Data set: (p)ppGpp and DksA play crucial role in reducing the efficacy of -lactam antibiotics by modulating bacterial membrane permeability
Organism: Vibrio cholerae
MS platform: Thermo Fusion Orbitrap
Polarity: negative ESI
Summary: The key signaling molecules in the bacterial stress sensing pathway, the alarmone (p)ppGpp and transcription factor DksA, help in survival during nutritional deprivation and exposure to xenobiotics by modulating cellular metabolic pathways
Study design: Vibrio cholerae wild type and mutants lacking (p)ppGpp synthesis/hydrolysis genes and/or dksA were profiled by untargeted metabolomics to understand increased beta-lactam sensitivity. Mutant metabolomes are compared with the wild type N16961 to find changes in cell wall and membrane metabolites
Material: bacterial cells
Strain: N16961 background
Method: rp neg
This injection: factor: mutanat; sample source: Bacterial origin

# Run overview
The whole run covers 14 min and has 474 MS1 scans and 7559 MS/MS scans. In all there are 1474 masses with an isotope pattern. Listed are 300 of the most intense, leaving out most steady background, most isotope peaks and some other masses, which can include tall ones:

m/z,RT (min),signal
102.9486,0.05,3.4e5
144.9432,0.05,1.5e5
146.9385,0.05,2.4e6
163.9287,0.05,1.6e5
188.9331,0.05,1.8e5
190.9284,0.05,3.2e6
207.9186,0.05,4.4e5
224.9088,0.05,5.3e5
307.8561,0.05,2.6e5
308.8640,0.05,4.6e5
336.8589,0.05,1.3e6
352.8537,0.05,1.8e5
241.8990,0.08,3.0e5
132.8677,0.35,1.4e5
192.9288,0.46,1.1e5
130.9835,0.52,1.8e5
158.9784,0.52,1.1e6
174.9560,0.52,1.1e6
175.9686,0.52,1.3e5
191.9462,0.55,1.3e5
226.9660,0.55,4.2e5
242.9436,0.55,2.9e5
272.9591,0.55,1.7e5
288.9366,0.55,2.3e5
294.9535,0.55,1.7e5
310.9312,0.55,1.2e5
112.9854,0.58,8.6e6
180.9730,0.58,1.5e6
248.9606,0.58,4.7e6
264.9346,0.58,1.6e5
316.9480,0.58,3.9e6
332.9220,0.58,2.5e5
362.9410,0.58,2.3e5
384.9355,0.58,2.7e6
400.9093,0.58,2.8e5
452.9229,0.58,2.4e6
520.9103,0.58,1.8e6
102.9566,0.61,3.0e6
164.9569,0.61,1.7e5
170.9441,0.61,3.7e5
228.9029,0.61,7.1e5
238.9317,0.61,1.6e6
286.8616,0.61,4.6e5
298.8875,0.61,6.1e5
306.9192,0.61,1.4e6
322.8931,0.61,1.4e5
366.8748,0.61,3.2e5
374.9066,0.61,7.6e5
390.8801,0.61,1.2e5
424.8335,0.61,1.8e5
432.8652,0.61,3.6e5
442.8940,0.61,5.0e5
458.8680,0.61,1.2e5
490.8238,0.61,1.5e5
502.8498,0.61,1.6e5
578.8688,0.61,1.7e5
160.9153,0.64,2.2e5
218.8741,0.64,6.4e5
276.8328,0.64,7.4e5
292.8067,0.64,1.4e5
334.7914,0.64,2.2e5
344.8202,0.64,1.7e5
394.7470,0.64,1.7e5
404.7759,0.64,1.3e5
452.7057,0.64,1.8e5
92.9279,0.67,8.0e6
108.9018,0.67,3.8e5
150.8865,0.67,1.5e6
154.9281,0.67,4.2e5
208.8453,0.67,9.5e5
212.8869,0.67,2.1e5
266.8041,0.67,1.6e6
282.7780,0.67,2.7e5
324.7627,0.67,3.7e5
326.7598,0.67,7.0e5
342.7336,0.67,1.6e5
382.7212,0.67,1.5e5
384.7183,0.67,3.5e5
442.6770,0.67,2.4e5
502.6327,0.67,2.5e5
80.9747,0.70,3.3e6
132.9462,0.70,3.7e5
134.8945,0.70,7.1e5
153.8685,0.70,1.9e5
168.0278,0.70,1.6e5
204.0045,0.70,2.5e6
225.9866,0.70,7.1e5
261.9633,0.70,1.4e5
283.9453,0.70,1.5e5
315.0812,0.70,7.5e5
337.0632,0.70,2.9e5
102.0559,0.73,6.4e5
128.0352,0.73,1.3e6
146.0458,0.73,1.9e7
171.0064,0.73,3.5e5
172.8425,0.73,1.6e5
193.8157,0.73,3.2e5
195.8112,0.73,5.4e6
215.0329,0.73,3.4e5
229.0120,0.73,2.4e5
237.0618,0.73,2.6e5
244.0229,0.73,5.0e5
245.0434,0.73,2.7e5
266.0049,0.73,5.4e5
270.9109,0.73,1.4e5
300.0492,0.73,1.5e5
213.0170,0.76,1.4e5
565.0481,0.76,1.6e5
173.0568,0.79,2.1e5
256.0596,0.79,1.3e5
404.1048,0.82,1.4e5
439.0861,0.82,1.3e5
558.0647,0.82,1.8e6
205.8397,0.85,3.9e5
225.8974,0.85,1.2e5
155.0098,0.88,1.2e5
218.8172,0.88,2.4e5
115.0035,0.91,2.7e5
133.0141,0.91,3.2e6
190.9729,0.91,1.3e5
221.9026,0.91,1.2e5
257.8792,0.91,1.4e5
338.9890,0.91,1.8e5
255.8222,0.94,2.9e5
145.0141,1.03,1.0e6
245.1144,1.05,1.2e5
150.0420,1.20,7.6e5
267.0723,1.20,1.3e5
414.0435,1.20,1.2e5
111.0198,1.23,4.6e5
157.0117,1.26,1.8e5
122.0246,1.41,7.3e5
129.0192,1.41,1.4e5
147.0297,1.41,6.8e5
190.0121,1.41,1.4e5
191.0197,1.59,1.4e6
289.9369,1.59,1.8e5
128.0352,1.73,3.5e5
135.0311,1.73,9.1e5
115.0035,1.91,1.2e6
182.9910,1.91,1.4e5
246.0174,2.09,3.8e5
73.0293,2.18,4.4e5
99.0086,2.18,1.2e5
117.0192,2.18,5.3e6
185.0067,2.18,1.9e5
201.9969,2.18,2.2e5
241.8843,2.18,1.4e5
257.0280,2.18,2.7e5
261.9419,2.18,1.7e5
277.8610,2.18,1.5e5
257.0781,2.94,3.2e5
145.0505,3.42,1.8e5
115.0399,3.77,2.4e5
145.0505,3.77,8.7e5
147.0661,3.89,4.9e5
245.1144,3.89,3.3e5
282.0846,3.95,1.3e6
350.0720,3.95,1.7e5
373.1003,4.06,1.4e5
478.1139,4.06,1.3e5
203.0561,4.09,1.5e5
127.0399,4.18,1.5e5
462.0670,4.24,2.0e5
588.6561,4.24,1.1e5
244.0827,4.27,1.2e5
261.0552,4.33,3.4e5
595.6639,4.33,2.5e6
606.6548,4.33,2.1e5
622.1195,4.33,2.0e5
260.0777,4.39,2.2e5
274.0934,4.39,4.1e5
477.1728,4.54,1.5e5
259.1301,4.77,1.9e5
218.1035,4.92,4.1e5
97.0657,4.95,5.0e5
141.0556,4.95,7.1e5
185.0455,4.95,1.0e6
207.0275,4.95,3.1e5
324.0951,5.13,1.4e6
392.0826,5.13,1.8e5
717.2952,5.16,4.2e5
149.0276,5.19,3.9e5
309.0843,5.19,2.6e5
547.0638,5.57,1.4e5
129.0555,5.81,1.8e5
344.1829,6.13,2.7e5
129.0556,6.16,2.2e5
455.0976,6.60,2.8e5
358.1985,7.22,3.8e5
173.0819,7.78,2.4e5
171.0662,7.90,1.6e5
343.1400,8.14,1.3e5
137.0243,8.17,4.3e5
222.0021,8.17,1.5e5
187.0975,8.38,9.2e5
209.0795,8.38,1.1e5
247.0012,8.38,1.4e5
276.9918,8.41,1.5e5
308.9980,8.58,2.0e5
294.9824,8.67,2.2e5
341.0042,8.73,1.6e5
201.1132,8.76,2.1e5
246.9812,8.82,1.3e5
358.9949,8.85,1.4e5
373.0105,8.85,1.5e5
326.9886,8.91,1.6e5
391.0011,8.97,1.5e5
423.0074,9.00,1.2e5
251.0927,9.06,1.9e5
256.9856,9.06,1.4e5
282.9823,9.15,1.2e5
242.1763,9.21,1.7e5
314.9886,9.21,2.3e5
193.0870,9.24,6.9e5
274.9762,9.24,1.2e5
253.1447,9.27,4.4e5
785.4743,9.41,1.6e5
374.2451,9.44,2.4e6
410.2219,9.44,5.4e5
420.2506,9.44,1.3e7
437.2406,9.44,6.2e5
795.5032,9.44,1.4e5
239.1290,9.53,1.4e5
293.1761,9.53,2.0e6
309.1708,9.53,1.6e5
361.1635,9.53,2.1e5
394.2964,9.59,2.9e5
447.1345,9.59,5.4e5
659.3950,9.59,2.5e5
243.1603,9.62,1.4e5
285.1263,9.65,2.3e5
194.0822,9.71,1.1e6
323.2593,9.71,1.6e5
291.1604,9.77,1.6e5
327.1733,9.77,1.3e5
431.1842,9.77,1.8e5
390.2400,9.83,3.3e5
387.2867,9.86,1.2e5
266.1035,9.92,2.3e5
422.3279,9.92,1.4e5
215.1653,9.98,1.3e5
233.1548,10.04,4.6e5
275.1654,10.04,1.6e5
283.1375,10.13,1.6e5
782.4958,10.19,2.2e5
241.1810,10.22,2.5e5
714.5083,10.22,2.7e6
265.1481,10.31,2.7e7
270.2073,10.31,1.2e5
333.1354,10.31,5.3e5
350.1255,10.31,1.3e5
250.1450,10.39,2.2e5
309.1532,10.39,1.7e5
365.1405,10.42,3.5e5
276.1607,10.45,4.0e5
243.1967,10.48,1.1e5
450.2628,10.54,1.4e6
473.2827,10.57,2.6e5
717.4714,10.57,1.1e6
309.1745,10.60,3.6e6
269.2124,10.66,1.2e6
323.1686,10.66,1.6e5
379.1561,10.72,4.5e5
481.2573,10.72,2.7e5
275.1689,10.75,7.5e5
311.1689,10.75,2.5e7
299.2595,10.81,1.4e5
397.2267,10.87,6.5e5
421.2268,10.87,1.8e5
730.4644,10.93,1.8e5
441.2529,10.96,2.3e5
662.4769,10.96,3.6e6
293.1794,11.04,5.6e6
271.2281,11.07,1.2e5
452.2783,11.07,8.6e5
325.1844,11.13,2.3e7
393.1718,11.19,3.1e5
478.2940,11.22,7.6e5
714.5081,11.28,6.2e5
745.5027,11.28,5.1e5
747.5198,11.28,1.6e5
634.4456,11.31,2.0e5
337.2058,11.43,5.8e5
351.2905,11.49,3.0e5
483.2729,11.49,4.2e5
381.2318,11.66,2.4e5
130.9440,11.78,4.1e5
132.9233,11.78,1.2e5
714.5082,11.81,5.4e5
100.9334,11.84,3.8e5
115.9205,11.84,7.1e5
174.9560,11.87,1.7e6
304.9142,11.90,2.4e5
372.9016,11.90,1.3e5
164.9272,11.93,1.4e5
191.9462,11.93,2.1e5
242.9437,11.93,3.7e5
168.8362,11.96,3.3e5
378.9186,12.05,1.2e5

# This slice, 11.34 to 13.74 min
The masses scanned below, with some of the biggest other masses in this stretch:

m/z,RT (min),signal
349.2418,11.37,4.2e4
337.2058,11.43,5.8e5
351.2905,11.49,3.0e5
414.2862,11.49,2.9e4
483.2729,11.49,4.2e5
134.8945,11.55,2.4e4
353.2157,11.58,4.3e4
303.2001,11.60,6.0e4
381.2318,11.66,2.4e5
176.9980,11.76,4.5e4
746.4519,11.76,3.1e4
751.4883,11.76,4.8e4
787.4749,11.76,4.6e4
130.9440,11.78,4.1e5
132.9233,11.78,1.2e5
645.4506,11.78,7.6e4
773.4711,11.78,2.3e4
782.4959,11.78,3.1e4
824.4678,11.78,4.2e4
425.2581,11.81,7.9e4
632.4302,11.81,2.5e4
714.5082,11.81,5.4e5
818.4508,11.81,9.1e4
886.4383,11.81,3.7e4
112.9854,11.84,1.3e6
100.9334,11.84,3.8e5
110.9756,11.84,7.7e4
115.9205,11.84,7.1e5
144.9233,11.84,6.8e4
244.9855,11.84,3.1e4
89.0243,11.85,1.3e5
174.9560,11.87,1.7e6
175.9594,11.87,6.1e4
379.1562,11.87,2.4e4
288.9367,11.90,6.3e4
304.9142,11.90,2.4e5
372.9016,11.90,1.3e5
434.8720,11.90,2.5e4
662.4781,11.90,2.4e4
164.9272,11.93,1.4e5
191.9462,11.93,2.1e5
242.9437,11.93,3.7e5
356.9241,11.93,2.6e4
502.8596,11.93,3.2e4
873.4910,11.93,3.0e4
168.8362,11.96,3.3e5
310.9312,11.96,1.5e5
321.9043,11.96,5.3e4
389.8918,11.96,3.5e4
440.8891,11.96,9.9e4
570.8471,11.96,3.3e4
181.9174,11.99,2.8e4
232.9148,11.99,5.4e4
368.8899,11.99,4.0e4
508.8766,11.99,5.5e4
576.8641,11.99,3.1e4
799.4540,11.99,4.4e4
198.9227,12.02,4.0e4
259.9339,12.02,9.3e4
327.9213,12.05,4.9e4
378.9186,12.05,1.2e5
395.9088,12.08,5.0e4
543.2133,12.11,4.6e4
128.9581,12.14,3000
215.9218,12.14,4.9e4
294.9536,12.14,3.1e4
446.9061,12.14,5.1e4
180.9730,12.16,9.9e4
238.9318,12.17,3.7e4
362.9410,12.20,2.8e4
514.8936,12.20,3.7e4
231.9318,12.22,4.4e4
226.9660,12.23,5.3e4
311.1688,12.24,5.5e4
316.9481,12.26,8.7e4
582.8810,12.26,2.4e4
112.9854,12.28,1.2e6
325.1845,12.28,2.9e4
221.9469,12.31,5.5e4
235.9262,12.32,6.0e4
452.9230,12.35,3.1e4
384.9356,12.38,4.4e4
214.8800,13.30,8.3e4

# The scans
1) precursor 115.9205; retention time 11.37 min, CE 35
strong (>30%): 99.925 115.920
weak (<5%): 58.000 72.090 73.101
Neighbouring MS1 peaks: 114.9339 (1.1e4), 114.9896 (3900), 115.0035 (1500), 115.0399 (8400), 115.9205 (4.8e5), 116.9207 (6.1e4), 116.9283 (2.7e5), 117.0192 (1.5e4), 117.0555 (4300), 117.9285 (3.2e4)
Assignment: Reads as inorganic or metal-containing ion.

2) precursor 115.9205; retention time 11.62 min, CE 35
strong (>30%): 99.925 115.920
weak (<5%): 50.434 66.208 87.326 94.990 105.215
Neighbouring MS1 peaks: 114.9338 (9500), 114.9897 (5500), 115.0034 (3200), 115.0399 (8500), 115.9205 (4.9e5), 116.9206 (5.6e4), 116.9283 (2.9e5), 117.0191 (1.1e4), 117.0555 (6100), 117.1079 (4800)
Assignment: Reads as inorganic or metal-containing ion. A better scan would help confirm this.

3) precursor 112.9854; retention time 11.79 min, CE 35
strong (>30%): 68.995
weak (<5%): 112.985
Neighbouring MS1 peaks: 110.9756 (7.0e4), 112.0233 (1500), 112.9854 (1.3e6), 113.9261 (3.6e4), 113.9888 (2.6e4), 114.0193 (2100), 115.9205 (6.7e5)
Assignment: [M-H]- of C2HF3O2, probably Trifluoroacetic acid, O=C(O)C(F)(F)F. A better scan would help confirm this.
Annotated peaks:
68.995: CF3- loss of CO2
112.985: precursor
Chance of each structure for C2HF3O2 [M-H]-:
Trifluoroacetic acid, O=C(O)C(F)(F)F, p=0.77
not listed, p=0.23

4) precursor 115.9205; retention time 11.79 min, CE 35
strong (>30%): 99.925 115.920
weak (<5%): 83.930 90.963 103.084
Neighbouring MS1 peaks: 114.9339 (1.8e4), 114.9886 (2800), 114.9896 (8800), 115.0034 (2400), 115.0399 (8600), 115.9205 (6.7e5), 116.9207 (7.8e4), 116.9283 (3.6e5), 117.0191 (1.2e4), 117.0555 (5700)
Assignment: Reads as inorganic or metal-containing ion.

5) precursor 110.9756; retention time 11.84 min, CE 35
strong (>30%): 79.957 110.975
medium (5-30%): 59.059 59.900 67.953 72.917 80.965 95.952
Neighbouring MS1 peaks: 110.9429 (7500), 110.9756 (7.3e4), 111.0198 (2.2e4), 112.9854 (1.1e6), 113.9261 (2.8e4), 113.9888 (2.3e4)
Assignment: [M-H]- of CH4O4S, probably Methyl bisulfate, COS(=O)(=O)O.
Annotated peaks:
80.965: HO3S- loss of CH2O
110.975: precursor
Chance of each structure for CH4O4S [M-H]-:
Methyl bisulfate, COS(=O)(=O)O, p=0.80
not listed, p=0.20

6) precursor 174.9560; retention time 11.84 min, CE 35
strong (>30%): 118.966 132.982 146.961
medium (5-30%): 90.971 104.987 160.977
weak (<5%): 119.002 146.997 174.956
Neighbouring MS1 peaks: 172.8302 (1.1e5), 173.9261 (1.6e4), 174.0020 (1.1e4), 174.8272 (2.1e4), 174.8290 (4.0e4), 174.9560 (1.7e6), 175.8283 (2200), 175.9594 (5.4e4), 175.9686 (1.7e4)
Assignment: Reads as calcium adduct ion (CaC3H3O6-).

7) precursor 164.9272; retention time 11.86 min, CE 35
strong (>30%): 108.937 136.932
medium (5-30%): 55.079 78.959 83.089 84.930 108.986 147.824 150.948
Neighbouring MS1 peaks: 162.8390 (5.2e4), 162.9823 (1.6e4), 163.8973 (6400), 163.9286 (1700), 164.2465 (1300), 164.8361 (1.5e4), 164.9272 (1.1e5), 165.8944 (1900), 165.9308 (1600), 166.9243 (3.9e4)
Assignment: Reads as inorganic or metal-containing ion.

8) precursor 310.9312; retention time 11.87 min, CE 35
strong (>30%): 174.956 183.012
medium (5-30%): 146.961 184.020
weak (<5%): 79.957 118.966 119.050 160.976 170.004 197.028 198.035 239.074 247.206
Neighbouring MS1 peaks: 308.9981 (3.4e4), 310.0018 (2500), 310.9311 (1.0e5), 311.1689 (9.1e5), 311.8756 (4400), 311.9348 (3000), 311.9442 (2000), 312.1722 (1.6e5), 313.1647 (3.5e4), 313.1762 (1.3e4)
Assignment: Reads as inorganic or metal-containing ion. A better scan would help confirm this. The spectrum may be mixed.

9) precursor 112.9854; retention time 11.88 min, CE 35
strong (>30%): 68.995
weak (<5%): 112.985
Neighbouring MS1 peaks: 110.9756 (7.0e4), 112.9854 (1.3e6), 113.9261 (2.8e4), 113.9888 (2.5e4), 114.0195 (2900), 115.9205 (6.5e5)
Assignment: [M-H]- of C2HF3O2, probably Trifluoroacetic acid, O=C(O)C(F)(F)F. Likely class: Carboxylic acids and derivatives. A better scan would help confirm this.
Annotated peaks:
68.995: CF3- loss of CO2
112.985: precursor
Chance of each structure for C2HF3O2 [M-H]-:
Trifluoroacetic acid, O=C(O)C(F)(F)F, p=0.77
not listed, p=0.23

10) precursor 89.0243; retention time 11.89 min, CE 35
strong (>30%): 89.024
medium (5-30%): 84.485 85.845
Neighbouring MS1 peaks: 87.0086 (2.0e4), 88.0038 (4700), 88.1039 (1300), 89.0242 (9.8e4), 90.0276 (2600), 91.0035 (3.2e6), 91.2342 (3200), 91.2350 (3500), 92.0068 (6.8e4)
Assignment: Best ion formula, uncertain: C3H5O3-. May be an in-source fragment.

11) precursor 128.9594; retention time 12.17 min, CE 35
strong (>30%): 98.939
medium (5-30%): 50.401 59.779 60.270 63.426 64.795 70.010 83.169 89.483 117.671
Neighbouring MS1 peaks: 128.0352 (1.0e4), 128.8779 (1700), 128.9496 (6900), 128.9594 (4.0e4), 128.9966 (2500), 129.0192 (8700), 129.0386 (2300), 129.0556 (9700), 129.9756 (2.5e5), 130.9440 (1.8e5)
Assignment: Reads as inorganic or metal-containing ion. A better scan would help confirm this.

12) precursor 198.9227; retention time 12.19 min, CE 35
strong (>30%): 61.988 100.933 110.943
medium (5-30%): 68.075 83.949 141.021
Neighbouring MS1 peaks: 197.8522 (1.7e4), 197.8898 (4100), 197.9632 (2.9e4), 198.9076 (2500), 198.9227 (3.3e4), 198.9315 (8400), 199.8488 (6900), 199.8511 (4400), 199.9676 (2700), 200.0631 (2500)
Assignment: Reads as inorganic or metal-containing ion.

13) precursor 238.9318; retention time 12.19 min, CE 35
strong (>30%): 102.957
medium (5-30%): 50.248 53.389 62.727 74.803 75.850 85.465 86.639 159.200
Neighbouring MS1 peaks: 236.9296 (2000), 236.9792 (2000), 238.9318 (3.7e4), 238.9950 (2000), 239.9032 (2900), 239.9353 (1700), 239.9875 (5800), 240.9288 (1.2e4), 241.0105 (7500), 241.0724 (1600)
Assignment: Reads as inorganic or metal-containing ion. A better scan would help confirm this.

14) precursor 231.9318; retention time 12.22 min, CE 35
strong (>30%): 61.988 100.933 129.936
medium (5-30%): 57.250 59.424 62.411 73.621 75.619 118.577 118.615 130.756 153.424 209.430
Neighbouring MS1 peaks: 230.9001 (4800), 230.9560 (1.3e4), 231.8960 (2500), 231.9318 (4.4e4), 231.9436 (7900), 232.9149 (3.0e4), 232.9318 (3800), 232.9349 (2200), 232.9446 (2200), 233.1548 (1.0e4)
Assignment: Reads as inorganic or metal-containing ion. A better scan would help confirm this.

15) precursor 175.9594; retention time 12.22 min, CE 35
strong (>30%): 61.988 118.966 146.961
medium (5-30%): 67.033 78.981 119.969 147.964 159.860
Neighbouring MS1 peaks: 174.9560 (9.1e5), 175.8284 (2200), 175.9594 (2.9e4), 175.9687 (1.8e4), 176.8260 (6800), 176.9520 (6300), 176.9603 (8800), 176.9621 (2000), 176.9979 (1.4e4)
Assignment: Reads as inorganic or metal-containing ion.

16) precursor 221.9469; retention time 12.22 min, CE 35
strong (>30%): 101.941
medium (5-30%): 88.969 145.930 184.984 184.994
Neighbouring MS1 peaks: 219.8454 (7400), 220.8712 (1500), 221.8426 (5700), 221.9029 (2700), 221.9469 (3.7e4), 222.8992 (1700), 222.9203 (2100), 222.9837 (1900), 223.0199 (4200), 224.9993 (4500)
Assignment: Reads as iron adduct ion (FeC4H6O7-).

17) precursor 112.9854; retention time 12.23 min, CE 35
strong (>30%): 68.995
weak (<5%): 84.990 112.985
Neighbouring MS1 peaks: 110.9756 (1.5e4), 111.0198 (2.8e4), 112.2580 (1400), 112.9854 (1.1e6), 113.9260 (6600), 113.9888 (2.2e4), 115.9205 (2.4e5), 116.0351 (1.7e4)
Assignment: [M-H]- of C2HF3O2, probably Trifluoroacetic acid, O=C(O)C(F)(F)F.
Annotated peaks:
68.995: CF3- loss of CO2
112.985: precursor
Chance of each structure for C2HF3O2 [M-H]-:
Trifluoroacetic acid, O=C(O)C(F)(F)F, p=0.81
not listed, p=0.19

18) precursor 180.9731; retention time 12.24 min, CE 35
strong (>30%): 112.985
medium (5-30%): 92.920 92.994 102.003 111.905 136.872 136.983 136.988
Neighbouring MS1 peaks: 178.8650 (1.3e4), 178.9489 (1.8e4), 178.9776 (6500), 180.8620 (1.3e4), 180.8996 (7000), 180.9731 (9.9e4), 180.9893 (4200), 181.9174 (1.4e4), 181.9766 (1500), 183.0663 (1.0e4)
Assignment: [M-H+HCOONa]- of C2HF3O2, probably Trifluoroacetic acid, O=C(O)C(F)(F)F. This ion alone may not settle the call.
Annotated peaks:
112.985: C2F3O2- loss of CHNaO2
136.983: C2HF3NaO2- loss of CO2

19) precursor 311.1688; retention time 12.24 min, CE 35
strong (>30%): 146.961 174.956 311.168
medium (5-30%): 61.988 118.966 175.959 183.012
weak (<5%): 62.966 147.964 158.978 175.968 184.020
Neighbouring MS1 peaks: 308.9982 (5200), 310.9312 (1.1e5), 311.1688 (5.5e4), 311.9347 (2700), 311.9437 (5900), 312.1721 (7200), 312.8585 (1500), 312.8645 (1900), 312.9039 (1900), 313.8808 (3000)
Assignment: Best ion formula, uncertain: C17H27O3S-. The call may need more than this one scan. Much of the strong signal is not assigned to this ion. The spectrum may be mixed.

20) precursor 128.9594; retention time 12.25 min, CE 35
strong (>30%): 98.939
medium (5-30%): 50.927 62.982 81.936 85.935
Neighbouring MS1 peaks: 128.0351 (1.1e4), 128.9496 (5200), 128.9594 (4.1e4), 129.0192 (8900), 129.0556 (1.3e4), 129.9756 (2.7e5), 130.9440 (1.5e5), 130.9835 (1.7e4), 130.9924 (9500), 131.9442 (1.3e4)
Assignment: Reads as inorganic or metal-containing ion.

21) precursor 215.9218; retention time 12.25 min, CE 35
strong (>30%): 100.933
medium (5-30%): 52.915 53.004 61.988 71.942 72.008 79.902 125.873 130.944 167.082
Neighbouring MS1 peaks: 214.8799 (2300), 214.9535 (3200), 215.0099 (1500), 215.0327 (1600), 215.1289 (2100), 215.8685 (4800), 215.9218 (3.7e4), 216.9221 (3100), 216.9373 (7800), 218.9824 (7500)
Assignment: Reads as inorganic or metal-containing ion.

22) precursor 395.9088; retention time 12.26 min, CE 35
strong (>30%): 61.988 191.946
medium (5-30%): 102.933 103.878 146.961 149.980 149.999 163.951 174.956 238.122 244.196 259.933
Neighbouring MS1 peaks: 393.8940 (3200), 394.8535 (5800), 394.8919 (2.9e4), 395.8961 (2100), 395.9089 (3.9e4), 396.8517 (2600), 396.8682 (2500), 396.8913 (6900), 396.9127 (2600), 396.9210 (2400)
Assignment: Reads as inorganic or metal-containing ion.

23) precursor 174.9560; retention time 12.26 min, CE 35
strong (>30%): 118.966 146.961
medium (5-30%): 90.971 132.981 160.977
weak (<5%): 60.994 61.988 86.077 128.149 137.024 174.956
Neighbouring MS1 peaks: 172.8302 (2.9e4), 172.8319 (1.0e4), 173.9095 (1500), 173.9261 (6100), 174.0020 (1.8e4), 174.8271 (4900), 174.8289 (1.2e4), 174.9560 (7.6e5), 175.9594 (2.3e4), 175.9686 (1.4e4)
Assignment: Reads as calcium adduct ion (CaC3H3O6-).

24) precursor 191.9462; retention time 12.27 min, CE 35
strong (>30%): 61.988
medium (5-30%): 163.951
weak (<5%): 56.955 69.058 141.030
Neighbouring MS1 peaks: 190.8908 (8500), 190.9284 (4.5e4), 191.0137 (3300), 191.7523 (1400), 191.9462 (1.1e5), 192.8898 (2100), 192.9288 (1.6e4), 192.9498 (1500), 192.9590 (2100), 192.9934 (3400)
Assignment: Reads as inorganic or metal-containing ion. A better scan would help confirm this.

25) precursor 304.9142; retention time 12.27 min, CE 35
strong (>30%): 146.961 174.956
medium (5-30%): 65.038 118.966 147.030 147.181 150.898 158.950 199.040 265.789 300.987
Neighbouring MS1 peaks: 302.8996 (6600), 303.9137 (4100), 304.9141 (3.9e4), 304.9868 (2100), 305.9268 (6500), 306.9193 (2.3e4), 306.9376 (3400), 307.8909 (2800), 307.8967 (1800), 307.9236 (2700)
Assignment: Reads as inorganic or metal-containing ion.

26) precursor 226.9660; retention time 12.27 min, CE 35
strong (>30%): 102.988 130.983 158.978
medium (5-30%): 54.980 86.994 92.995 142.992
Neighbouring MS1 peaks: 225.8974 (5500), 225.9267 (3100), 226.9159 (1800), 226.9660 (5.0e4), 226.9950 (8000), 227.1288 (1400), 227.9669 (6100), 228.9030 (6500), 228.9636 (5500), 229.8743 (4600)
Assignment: Reads as inorganic or metal-containing ion. A better scan would help confirm this.

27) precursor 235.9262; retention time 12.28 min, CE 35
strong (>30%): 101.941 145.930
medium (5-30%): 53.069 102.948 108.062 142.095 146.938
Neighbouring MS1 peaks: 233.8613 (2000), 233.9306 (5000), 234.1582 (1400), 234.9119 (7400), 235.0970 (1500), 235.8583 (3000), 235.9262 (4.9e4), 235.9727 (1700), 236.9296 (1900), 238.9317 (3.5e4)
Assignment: Reads as inorganic or metal-containing ion.

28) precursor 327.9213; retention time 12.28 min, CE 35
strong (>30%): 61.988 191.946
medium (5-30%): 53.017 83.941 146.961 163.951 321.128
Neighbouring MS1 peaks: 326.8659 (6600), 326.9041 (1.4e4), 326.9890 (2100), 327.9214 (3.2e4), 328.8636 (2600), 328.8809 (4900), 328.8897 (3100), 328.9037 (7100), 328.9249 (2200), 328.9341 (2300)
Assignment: Reads as inorganic or metal-containing ion.

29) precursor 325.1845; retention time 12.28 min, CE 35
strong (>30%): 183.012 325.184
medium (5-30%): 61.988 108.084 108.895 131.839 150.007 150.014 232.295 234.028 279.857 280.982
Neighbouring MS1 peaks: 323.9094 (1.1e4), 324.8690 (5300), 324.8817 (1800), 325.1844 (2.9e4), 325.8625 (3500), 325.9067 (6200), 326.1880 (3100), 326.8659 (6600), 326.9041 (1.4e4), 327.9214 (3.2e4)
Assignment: Best ion formula, uncertain: C18H29O3S-. A better scan would help confirm this.

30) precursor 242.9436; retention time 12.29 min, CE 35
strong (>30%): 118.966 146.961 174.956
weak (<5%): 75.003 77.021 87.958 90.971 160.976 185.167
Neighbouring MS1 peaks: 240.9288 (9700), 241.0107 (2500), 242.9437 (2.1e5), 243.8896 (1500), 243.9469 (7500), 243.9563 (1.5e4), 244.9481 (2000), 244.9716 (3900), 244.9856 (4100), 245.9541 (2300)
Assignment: Reads as inorganic or metal-containing ion.

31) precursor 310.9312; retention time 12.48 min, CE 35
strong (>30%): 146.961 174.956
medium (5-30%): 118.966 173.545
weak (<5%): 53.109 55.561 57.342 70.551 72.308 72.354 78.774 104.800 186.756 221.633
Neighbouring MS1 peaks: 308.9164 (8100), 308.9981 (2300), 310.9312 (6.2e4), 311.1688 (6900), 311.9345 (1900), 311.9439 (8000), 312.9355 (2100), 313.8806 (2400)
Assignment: Reads as inorganic or metal-containing ion.

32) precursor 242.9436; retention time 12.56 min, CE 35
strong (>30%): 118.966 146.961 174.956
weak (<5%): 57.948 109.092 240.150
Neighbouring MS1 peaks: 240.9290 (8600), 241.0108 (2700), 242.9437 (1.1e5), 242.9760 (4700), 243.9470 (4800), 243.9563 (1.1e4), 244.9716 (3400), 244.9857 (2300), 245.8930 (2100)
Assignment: Reads as inorganic or metal-containing ion. A better scan would help confirm this.

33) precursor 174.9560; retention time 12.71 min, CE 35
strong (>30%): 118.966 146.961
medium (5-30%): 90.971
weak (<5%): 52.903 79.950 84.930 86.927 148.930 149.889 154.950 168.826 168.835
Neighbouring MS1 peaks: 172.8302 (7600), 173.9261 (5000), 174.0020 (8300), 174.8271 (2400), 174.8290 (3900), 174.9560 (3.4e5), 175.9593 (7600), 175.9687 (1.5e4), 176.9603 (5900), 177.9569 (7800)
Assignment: Reads as calcium adduct ion (CaC3H3O6-).

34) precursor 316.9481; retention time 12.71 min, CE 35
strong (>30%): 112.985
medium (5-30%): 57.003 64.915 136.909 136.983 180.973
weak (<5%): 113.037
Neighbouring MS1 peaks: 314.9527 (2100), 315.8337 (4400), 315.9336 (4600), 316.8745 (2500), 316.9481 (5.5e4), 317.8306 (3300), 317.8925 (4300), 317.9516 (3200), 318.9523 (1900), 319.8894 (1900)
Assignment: Reads as inorganic or metal-containing ion.

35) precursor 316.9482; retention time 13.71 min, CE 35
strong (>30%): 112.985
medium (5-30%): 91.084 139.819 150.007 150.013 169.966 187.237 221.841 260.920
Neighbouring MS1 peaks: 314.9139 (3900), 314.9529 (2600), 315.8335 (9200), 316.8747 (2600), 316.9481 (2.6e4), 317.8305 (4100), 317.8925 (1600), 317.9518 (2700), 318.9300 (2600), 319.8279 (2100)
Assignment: Reads as inorganic or metal-containing ion.

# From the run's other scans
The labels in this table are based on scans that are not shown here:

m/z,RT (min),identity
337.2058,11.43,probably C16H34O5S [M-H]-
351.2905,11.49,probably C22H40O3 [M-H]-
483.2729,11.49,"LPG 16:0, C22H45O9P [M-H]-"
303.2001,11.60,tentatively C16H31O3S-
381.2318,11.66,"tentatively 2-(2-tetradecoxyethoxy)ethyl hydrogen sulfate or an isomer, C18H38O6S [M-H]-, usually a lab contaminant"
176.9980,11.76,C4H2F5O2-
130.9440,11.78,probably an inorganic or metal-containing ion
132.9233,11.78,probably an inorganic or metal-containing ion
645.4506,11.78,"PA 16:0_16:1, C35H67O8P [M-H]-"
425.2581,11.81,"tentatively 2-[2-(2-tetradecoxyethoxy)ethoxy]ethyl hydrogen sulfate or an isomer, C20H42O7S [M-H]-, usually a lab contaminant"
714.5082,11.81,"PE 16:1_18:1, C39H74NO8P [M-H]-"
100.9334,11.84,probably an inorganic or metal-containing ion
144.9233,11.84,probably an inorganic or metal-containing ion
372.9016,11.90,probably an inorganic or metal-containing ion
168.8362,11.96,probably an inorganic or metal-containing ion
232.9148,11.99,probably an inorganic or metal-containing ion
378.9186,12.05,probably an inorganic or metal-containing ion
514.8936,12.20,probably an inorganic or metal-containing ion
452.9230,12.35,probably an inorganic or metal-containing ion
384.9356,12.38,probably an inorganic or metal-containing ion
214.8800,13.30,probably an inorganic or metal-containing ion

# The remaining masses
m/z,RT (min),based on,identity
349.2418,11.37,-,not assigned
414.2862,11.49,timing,probably [M+NO3]- of the molecule that gives 351.2905 (C22H40O3)
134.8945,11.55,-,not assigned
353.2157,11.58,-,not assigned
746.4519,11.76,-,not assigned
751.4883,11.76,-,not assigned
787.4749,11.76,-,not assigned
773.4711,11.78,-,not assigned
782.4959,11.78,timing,probably [M-H+HCOONa]- of the molecule that gives 714.5082 (PE 16:1_18:1)
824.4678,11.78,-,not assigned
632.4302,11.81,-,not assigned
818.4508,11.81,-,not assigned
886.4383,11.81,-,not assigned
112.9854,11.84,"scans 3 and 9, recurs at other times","likely Trifluoroacetic acid, C2HF3O2 [M-H]-, usually a lab contaminant (perhaps background, or a peak's tail)"
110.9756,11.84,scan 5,"likely Methyl bisulfate, CH4O4S [M-H]-"
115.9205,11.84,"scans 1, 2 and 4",probably an inorganic or metal-containing ion
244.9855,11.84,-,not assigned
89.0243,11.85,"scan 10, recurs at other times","tentatively C3H5O3- (perhaps background, or a peak's tail)"
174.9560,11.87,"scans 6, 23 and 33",probably a calcium adduct ion
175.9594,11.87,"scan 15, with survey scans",probably an isotope peak of 174.9560
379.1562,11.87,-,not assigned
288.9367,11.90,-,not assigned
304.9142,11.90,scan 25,probably an inorganic or metal-containing ion
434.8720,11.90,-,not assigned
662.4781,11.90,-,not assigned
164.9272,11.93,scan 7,probably an inorganic or metal-containing ion
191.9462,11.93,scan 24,probably an inorganic or metal-containing ion
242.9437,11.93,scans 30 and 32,probably an inorganic or metal-containing ion
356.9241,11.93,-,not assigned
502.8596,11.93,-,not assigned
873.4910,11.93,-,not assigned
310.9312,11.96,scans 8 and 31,probably an inorganic or metal-containing ion
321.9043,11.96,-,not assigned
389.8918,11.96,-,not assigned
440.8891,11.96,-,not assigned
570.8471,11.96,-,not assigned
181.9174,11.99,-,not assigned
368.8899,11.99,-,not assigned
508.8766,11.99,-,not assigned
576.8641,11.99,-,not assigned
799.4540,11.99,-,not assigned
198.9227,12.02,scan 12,probably an inorganic or metal-containing ion
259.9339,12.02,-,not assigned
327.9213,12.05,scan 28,probably an inorganic or metal-containing ion
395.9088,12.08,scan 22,probably an inorganic or metal-containing ion
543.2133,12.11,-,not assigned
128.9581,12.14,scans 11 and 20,probably an inorganic or metal-containing ion
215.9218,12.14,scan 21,probably an inorganic or metal-containing ion
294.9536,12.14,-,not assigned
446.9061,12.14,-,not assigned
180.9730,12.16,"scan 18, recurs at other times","likely Trifluoroacetic acid, C2HF3O2 [M-H+HCOONa]-, usually a lab contaminant (perhaps background, or a peak's tail)"
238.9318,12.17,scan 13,probably an inorganic or metal-containing ion
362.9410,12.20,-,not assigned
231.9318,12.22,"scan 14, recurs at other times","probably an inorganic or metal-containing ion (perhaps background, or a peak's tail)"
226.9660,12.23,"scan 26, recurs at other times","probably an inorganic or metal-containing ion (perhaps background, or a peak's tail)"
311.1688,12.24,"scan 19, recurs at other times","tentatively C17H27O3S- (the spectrum may be mixed) (perhaps background, or a peak's tail)"
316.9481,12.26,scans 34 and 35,probably an inorganic or metal-containing ion
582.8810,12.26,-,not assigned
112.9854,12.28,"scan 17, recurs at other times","likely Trifluoroacetic acid, C2HF3O2 [M-H]-, usually a lab contaminant (perhaps background, or a peak's tail)"
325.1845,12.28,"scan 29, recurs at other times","tentatively C18H29O3S- (perhaps background, or a peak's tail)"
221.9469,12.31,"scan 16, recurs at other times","probably an iron adduct ion (perhaps background, or a peak's tail)"
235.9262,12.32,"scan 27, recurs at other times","probably an inorganic or metal-containing ion (perhaps background, or a peak's tail)"

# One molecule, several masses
- At 11.49 min, 2 masses probably come from one molecule, C22H40O3: 351.2905 [M-H]- and 414.2862 [M+NO3]-.
- At 11.81 min, 2 masses probably come from one molecule, PE 16:1_18:1 (C39H74NO8P): 714.5082 [M-H]- and 782.4959 [M-H+HCOONa]-.